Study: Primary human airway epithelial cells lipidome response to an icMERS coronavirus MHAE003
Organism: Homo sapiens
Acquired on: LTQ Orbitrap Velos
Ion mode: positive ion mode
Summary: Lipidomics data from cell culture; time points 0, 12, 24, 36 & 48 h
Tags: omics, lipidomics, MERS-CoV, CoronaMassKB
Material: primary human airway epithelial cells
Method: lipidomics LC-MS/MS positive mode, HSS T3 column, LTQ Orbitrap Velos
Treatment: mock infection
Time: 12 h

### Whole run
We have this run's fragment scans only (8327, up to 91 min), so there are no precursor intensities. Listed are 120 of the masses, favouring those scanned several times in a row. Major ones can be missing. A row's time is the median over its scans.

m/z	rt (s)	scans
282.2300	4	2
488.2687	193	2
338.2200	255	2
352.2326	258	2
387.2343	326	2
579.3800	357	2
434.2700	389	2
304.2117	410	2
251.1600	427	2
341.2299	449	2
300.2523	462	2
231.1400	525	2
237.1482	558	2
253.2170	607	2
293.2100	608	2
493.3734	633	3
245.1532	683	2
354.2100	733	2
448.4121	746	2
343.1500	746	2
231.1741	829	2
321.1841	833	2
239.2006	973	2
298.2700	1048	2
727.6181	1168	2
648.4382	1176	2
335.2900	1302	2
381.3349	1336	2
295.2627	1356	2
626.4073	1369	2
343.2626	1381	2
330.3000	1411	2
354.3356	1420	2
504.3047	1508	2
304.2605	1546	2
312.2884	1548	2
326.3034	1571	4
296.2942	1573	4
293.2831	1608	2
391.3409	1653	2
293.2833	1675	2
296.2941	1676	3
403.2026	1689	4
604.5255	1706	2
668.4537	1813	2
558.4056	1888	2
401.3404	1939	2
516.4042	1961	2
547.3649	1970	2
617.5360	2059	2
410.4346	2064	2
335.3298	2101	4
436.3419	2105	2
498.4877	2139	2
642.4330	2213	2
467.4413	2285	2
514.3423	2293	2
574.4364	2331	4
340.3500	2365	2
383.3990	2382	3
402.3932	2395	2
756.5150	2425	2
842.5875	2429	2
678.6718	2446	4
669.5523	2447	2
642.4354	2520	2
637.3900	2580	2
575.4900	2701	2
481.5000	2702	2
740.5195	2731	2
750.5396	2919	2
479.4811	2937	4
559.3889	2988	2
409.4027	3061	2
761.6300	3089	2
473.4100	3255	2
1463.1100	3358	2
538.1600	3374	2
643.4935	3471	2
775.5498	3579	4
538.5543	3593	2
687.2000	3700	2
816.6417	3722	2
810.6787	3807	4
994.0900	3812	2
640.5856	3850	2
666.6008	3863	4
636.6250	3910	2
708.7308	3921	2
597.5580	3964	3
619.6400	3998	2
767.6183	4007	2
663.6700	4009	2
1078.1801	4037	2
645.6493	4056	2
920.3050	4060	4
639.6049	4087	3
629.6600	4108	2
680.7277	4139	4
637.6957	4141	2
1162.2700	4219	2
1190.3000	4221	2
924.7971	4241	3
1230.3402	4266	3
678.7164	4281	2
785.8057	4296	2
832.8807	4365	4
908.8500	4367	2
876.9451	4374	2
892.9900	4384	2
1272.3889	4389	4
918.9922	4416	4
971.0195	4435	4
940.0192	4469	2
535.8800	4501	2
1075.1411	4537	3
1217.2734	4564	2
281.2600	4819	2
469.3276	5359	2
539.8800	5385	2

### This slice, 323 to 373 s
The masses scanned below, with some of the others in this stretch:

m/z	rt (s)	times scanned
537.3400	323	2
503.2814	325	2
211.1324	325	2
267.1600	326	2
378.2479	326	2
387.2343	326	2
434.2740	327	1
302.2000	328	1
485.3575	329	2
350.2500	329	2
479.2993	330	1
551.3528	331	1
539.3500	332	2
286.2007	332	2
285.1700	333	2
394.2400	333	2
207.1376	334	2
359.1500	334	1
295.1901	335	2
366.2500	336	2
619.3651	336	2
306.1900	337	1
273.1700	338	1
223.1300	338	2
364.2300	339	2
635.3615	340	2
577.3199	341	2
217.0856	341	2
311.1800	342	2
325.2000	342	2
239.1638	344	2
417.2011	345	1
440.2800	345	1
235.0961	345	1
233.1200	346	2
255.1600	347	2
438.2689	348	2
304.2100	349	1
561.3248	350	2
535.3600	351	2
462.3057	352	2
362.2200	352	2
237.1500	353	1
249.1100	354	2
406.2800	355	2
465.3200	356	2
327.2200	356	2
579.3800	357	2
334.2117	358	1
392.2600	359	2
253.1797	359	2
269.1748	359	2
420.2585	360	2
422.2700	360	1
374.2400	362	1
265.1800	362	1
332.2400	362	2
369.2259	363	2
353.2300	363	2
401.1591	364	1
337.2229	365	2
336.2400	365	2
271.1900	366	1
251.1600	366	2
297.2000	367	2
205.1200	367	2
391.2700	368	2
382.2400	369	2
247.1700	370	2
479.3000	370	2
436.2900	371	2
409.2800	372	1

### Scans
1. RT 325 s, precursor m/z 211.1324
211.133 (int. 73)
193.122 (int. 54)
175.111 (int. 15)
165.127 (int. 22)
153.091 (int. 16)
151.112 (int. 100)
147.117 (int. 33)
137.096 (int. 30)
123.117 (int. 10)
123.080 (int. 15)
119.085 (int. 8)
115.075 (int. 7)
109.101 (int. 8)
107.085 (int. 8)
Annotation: Ion formula C12H19O3+; adduct and structure open.
Peak formulas, by exact mass: 107.085: C8H11+ (loss of C4H8O3) | 109.101: C8H13+ (loss of C4H6O3) | 115.075: C6H11O2+ (loss of C6H8O) | 119.085: C9H11+ (loss of C3H8O3) | 123.080: C8H11O+ (loss of C4H8O2) | 123.117: C9H15+ (loss of C3H4O3) | 137.096: C9H13O+ (loss of C3H6O2) | 147.117: C11H15+ (loss of CH2O2 + H2O) | 151.112: C10H15O+ (loss of C2H4O2) | 153.091: C9H13O2+ (loss of C3H6O) | 165.127: C11H17O+ (loss of CH2O2) | 175.111: C12H15O+ (loss of 2 H2O) | 193.122: C12H17O2+ (loss of H2O) | 211.133: C12H19O3+ precursor

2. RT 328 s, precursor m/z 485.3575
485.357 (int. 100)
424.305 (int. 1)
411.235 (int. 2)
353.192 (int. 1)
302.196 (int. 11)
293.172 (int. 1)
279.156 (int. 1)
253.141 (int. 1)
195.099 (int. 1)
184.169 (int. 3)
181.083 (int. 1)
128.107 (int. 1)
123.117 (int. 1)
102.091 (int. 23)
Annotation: Ion C26H49N2O6+, likely [M+H]+ of C26H48N2O6; structure open.
Candidates for C26H48N2O6 [M+H]+, with the chance of each: CC1(C)CC(OC(=O)CCC(=O)OC2CC(C)(C)N(CCO)C(C)(C)C2)CC(C)(C)N1CCO: 0.49 | CCON1C(C)(C)CC(OC(=O)CCC(=O)OC2CC(C)(C)N(OCC)C(C)(C)C2)CC1(C)C: 0.08 | something else: 0.43
Peak formulas, by exact mass: 102.091: C5H12NO+ | 123.117: C9H15+ | 128.107: C7H14NO+ | 184.169: C11H22NO+ | 293.172: C12H25N2O6+ (loss of C14H24) | 302.196: C15H28NO5+ (loss of C11H21NO) | 485.357: C26H49N2O6+ precursor

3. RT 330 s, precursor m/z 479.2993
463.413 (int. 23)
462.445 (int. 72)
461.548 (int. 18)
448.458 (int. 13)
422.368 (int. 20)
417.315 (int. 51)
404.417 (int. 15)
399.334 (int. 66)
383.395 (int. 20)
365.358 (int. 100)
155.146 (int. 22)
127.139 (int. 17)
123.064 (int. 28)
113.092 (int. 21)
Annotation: Losses from the precursor: HPO3 to 399.334. Formula: undetermined. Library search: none.

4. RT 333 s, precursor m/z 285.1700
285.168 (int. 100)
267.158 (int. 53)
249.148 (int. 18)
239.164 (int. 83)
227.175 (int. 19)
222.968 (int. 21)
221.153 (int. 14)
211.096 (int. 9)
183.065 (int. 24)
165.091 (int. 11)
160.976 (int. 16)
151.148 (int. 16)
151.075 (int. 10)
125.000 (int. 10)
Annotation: Ion C15H25O5+, likely [M+H]+ of C15H24O5; structure open.
Peak formulas, by exact mass: 151.075: C9H11O2+ (loss of C6H14O3) | 151.148: C11H19+ (loss of C4H6O5) | 165.091: C10H13O2+ (loss of C5H12O3) | 183.065: C9H11O4+ (loss of C6H14O) | 211.096: C11H15O4+ (loss of C4H10O) | 221.153: C14H21O2+ (loss of CH2O2 + H2O) | 239.164: C14H23O3+ (loss of CH2O2) | 249.148: C15H21O3+ (loss of 2 H2O) | 267.158: C15H23O4+ (loss of H2O) | 285.168: C15H25O5+ precursor

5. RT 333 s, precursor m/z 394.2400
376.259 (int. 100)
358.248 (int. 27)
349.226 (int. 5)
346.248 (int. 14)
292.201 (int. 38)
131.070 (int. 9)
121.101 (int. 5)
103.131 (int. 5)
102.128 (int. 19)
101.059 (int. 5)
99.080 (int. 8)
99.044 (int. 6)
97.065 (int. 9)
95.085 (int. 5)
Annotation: Small ions: 121.101 C9H13+, 102.128 C6H16N+, 99.080 C6H11O+. Formula: undetermined. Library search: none.

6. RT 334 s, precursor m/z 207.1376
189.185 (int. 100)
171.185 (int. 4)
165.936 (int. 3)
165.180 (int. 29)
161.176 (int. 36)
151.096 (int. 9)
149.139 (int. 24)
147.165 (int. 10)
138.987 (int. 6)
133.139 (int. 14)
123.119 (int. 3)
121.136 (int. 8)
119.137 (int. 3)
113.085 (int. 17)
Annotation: Ion formula C13H19O2+; adduct and structure open. This scan alone may not settle the call. Some main peaks are unassigned, so the spectrum may be mixed.

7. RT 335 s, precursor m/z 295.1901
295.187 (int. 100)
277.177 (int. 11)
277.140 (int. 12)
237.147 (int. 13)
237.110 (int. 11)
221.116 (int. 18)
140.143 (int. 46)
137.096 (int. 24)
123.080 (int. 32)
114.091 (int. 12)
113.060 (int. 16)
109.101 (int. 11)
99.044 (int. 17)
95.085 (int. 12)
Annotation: Small ions: 140.143 C9H18N+, 109.101 C8H13+, 95.085 C7H11+. Formula: undetermined. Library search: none.

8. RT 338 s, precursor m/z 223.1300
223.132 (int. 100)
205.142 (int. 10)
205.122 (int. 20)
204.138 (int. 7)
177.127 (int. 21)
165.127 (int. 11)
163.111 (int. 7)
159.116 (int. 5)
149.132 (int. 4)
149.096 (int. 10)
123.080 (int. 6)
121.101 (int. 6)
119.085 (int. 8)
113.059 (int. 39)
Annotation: Ion formula C13H19O3+; adduct and structure open.
Peak formulas, by exact mass: 113.059: C6H9O2+ (loss of C7H10O) | 119.085: C9H11+ (loss of C4H8O3) | 121.101: C9H13+ (loss of C4H6O3) | 123.080: C8H11O+ (loss of C5H8O2) | 149.096: C10H13O+ (loss of C3H6O2) | 149.132: C11H17+ (loss of C2H2O3) | 159.116: C12H15+ (loss of CH2O2 + H2O) | 163.111: C11H15O+ (loss of C2H4O2) | 165.127: C11H17O+ (loss of C2H2O2) | 177.127: C12H17O+ (loss of CH2O2) | 205.122: C13H17O2+ (loss of H2O) | 223.132: C13H19O3+ precursor

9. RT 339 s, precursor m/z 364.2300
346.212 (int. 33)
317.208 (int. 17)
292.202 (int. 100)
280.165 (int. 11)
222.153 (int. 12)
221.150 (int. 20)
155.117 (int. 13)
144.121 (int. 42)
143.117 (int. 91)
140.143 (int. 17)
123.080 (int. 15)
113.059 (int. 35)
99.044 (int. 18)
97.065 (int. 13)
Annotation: Small ions: 140.143 C9H18N+. Formula: undetermined. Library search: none.

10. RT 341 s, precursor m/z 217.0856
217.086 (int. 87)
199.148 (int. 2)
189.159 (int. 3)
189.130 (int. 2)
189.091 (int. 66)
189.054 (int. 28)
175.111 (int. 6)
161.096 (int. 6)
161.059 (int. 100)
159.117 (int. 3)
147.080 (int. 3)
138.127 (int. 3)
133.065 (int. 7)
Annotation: Ion formula C13H13O3+; adduct and structure open.
Peak formulas, by exact mass: 133.065: C9H9O+ (loss of C4H4O2) | 161.059: C10H9O2+ (loss of C3H4O) | 161.096: C11H13O+ (loss of C2O2) | 189.054: C11H9O3+ (loss of C2H4) | 189.091: C12H13O2+ (loss of CO) | 217.086: C13H13O3+ precursor

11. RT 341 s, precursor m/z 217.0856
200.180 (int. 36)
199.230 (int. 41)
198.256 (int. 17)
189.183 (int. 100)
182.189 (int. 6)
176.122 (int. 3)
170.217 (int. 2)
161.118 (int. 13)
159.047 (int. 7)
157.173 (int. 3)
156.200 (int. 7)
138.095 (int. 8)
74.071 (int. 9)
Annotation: Ion formula C13H13O3+; adduct and structure open. This scan alone may not settle the call. Some main peaks are unassigned, so the spectrum may be mixed.

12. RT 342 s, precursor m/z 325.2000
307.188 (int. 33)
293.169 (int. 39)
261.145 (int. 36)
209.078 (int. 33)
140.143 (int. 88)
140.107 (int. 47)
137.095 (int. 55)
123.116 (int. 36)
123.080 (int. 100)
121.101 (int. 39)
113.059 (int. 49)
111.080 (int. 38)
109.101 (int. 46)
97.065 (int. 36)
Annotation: Small ions: 140.143 C9H18N+, 123.116 C9H15+, 121.101 C9H13+, 109.101 C8H13+. Formula: undetermined. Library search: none.

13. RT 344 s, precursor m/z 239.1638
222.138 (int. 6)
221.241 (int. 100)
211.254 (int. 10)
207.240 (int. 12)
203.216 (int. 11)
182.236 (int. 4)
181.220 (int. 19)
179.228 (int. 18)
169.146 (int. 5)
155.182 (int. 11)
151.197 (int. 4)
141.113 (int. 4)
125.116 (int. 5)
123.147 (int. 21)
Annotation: Ion formula C14H23O3+; adduct and structure open. This scan alone may not settle the call. Some main peaks are unassigned, so the spectrum may be mixed.

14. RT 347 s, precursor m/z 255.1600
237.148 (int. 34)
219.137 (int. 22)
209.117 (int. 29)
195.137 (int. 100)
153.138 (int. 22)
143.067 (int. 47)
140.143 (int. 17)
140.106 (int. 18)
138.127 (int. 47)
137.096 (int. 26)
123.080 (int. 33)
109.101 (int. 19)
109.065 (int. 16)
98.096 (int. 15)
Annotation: Tentative composition C14H23O4+. Another ion of the same compound would help confirm this.
Peak formulas, by exact mass: 109.065: C7H9O+ (loss of C7H14O3) | 109.101: C8H13+ (loss of C6H10O4) | 123.080: C8H11O+ (loss of C6H12O3) | 137.096: C9H13O+ (loss of C5H10O3) | 195.137: C12H19O2+ (loss of C2H4O2) | 209.117: C12H17O3+ (loss of C2H6O) | 219.137: C14H19O2+ (loss of 2 H2O) | 237.148: C14H21O3+ (loss of H2O)

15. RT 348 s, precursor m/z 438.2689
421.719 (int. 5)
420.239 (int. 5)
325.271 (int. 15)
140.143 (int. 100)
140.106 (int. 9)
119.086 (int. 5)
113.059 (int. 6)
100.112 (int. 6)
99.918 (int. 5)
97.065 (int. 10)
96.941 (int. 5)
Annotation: Small ions: 140.143 C9H18N+, 119.086 C9H11+, 100.112 C6H14N+. Formula: undetermined. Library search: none.

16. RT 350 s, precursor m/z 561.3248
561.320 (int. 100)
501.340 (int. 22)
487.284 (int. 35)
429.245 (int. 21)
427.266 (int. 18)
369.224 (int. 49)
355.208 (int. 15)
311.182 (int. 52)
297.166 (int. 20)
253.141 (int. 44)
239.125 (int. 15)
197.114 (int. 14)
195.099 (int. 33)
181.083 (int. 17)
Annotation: Tentative composition C26H50NaO11+.
Peak formulas, by exact mass: 181.083: C8H14NaO3+ | 195.099: C9H16NaO3+ | 197.114: C9H18NaO3+ | 239.125: C11H20NaO4+ | 253.141: C12H22NaO4+ | 297.166: C14H26NaO5+ | 311.182: C15H28NaO5+ | 355.208: C17H32NaO6+ | 369.224: C18H34NaO6+ (loss of C8H16O5) | 429.245: C20H38NaO8+ (loss of C6H12O3) | 487.284: C23H44NaO9+ (loss of C3H6O2) | 561.320: C26H50NaO11+ precursor

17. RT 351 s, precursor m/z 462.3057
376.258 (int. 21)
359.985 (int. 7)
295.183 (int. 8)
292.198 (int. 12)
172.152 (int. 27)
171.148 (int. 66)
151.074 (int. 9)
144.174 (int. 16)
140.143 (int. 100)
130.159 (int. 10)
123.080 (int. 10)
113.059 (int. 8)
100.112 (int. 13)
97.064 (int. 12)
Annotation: Small ions: 144.174 C9H22N+, 140.143 C9H18N+, 130.159 C8H20N+, 100.112 C6H14N+. Formula: undetermined. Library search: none.

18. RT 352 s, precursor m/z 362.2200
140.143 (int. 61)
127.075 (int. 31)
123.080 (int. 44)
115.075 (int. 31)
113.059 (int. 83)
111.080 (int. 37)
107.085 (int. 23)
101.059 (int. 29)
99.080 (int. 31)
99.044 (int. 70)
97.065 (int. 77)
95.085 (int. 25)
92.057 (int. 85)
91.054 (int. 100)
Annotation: Small ions: 140.143 C9H18N+, 107.085 C8H11+, 95.085 C7H11+, 91.054 C7H7+. Commonly read as 91.054 (benzyl or tropylium), though other structures fit. Formula: undetermined. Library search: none.

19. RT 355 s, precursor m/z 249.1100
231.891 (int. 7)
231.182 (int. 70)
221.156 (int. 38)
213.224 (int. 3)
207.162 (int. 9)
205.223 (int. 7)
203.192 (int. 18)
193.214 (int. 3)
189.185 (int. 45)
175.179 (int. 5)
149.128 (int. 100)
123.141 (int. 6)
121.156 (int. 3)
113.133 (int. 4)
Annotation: Ion formula C14H17O4+; adduct and structure open. This scan alone may not settle the call. Some main peaks are unassigned, so the spectrum may be mixed.

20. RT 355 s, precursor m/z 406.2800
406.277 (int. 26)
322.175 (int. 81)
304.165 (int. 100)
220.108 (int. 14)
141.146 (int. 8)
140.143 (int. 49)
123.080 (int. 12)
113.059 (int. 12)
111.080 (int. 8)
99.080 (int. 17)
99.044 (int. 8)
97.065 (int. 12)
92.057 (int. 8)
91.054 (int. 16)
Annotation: Small ions: 140.143 C9H18N+, 97.065 C6H9O+, 91.054 C7H7+. Commonly read as 91.054 (benzyl or tropylium), though other structures fit. Formula: undetermined. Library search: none.

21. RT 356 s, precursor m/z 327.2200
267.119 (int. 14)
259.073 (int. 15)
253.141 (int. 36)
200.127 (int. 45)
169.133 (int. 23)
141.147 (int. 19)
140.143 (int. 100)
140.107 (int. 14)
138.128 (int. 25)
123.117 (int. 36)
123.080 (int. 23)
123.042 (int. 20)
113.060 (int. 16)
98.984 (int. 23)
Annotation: Small ions: 140.143 C9H18N+, 138.128 C9H16N+, 123.117 C9H15+. Formula: undetermined. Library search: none.

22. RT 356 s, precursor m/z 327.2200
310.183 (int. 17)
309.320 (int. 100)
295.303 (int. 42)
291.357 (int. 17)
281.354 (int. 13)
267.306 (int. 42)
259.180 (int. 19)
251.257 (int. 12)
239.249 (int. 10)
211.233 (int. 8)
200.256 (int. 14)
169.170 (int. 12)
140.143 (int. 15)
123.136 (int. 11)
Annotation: Small ions: 169.170 C10H21N2+, 140.143 C9H18N+. Formula: undetermined. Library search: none.

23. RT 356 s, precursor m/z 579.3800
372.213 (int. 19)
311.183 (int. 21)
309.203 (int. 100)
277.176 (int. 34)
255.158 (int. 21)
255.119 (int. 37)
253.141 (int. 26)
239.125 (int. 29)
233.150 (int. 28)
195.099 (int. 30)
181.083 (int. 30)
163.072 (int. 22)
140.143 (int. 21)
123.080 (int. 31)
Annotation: Small ions: 140.143 C9H18N+. Formula: undetermined. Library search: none.

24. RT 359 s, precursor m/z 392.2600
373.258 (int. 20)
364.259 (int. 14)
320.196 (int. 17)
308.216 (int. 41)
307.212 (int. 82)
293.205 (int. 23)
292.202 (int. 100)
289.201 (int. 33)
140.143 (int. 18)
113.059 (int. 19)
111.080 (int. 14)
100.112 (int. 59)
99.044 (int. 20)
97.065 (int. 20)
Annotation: Small ions: 140.143 C9H18N+, 100.112 C6H14N+. Formula: undetermined. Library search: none.

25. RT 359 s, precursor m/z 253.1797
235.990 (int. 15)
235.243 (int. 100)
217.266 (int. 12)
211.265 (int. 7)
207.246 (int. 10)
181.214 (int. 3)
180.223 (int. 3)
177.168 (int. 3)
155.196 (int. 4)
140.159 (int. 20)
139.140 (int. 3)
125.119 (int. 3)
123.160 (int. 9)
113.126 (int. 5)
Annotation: Ion formula C15H25O3+; adduct and structure open. This scan alone may not settle the call. Some main peaks are unassigned, so the spectrum may be mixed.

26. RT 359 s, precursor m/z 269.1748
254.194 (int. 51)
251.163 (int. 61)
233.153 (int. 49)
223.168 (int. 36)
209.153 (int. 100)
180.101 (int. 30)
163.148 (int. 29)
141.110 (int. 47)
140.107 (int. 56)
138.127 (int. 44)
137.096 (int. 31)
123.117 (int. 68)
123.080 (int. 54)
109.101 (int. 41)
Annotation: Ion formula C15H25O4+; adduct and structure open.
Peak formulas, by exact mass: 109.101: C8H13+ (loss of C7H12O4) | 123.080: C8H11O+ (loss of C7H14O3) | 123.117: C9H15+ (loss of C6H10O4) | 137.096: C9H13O+ (loss of C6H12O3) | 163.148: C12H19+ (loss of C3H6O4) | 209.153: C13H21O2+ (loss of C2H4O2) | 223.168: C14H23O2+ (loss of CH2O2) | 233.153: C15H21O2+ (loss of 2 H2O) | 251.163: C15H23O3+ (loss of H2O)

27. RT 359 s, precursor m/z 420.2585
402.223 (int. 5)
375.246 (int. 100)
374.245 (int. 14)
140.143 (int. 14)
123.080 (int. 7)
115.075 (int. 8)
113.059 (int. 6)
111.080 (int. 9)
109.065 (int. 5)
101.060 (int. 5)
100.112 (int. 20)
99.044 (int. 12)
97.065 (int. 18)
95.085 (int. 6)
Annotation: Small ions: 140.143 C9H18N+, 123.080 C8H11O+, 111.080 C7H11O+, 100.112 C6H14N+, 95.085 C7H11+. Formula: undetermined. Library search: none.

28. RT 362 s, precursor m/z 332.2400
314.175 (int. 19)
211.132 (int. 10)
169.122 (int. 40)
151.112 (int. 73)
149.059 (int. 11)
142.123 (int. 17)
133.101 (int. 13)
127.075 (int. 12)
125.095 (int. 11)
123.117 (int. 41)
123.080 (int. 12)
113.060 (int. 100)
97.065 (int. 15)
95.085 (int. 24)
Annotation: Small ions: 133.101 C10H13+, 123.117 C9H15+, 97.065 C6H9O+, 95.085 C7H11+. Tentative formulas, best first: C17H34NO5+ 0.13. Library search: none.

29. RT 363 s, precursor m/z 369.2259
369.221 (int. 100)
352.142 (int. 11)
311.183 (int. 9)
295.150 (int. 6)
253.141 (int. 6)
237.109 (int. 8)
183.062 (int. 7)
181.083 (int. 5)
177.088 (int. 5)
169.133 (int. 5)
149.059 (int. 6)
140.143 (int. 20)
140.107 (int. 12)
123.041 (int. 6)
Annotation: Small ions: 140.143 C9H18N+. Formula: undetermined. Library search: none.

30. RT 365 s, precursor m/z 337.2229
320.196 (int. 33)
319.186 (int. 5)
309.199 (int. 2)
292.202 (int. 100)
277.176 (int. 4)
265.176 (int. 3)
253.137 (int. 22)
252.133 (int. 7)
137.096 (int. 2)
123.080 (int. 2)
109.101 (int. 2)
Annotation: Best formula C17H28N4O3 as [M+H]+; not identified further.
Peak formulas, by exact mass: 252.133: C12H18N3O3+ (loss of C5H11N) | 292.202: C16H26N3O2+ (loss of CH3NO) | 320.196: C17H26N3O3+ (loss of NH3)

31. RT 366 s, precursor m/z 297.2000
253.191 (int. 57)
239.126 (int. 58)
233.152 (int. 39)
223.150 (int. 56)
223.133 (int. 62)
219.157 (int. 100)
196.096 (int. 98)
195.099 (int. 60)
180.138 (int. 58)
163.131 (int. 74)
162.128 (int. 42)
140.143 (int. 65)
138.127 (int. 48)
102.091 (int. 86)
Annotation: Small ions: 162.128 C11H16N+, 140.143 C9H18N+, 138.127 C9H16N+. Formula: undetermined. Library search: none.

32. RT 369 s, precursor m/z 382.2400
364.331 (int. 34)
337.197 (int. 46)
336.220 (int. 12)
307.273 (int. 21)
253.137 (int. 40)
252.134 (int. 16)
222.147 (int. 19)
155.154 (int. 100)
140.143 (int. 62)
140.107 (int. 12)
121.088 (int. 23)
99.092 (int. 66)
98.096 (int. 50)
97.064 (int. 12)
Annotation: Small ions: 155.154 C9H19N2+, 140.143 C9H18N+, 99.092 C5H11N2+, 98.096 C6H12N+. Formula: undetermined. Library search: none.

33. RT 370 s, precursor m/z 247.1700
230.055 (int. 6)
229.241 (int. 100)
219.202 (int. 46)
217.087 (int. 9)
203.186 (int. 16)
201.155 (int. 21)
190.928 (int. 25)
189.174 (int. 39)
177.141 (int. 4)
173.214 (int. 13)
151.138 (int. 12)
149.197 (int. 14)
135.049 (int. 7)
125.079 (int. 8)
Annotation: Tentative composition C16H23O2+. This scan alone may not settle the call. Some main peaks are unassigned, so the spectrum may be mixed.

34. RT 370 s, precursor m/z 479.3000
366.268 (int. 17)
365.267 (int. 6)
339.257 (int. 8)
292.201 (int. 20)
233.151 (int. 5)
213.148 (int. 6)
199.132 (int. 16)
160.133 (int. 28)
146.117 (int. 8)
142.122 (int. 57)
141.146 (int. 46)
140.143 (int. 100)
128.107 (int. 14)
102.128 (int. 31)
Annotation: Small ions: 140.143 C9H18N+, 102.128 C6H16N+. Formula: undetermined. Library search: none.

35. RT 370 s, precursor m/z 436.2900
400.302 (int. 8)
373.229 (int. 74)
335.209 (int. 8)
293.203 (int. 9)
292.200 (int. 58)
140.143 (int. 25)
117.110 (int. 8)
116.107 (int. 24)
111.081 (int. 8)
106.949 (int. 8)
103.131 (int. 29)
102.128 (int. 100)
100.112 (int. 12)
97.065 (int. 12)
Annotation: Small ions: 140.143 C9H18N+, 111.081 C7H11O+, 102.128 C6H16N+, 100.112 C6H14N+. Formula: undetermined. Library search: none.

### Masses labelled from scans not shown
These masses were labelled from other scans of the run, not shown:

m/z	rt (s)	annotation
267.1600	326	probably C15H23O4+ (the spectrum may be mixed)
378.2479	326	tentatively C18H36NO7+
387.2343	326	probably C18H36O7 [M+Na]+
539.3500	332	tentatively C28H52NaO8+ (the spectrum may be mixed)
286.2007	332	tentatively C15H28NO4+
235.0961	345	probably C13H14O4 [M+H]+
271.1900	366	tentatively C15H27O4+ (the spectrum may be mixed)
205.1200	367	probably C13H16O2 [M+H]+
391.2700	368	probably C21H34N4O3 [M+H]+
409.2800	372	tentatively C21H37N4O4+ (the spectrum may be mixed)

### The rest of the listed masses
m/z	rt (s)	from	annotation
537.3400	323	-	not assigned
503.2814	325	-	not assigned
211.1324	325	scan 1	C12H19O3+
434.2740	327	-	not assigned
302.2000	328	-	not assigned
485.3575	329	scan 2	probably C26H48N2O6 [M+H]+
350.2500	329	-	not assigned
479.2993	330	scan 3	not assigned
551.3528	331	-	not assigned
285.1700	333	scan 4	probably C15H24O5 [M+H]+
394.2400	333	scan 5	not assigned
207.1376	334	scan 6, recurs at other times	probably C13H19O2+ (the spectrum may be mixed) (perhaps background, or a peak's tail)
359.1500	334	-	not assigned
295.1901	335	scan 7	not assigned
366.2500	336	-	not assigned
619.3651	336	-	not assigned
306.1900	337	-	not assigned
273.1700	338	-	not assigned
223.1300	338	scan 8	C13H19O3+
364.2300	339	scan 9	not assigned
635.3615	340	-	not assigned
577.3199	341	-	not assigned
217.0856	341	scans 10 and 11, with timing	probably [M+H-H2O]+ of the molecule that gives 235.0961 (C13H14O4)
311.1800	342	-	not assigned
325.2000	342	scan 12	not assigned
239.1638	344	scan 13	probably C14H23O3+ (the spectrum may be mixed)
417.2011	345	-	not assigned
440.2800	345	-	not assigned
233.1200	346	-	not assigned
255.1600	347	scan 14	tentatively C14H23O4+
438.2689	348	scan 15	not assigned
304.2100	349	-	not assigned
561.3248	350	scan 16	tentatively C26H50NaO11+
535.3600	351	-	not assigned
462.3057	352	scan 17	not assigned
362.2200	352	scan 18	not assigned
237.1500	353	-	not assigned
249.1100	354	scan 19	probably C14H17O4+ (the spectrum may be mixed)
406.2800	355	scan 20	not assigned
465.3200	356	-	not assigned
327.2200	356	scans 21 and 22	not assigned
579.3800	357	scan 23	not assigned
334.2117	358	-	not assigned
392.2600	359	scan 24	not assigned
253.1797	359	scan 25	probably C15H25O3+ (the spectrum may be mixed)
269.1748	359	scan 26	C15H25O4+
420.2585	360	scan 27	not assigned
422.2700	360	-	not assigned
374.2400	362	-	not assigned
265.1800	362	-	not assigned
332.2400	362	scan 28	not assigned
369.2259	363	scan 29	not assigned
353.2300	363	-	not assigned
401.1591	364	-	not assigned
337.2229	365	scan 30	probably C17H28N4O3 [M+H]+
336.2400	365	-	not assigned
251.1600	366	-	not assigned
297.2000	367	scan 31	not assigned
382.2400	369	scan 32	not assigned
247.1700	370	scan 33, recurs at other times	tentatively C16H23O2+ (the spectrum may be mixed) (perhaps background, or a peak's tail)
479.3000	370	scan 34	not assigned
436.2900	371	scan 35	not assigned

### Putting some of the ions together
- At 345 s, 2 masses probably come from one molecule, C13H14O4: 235.0961 [M+H]+ and 217.0856 [M+H-H2O]+.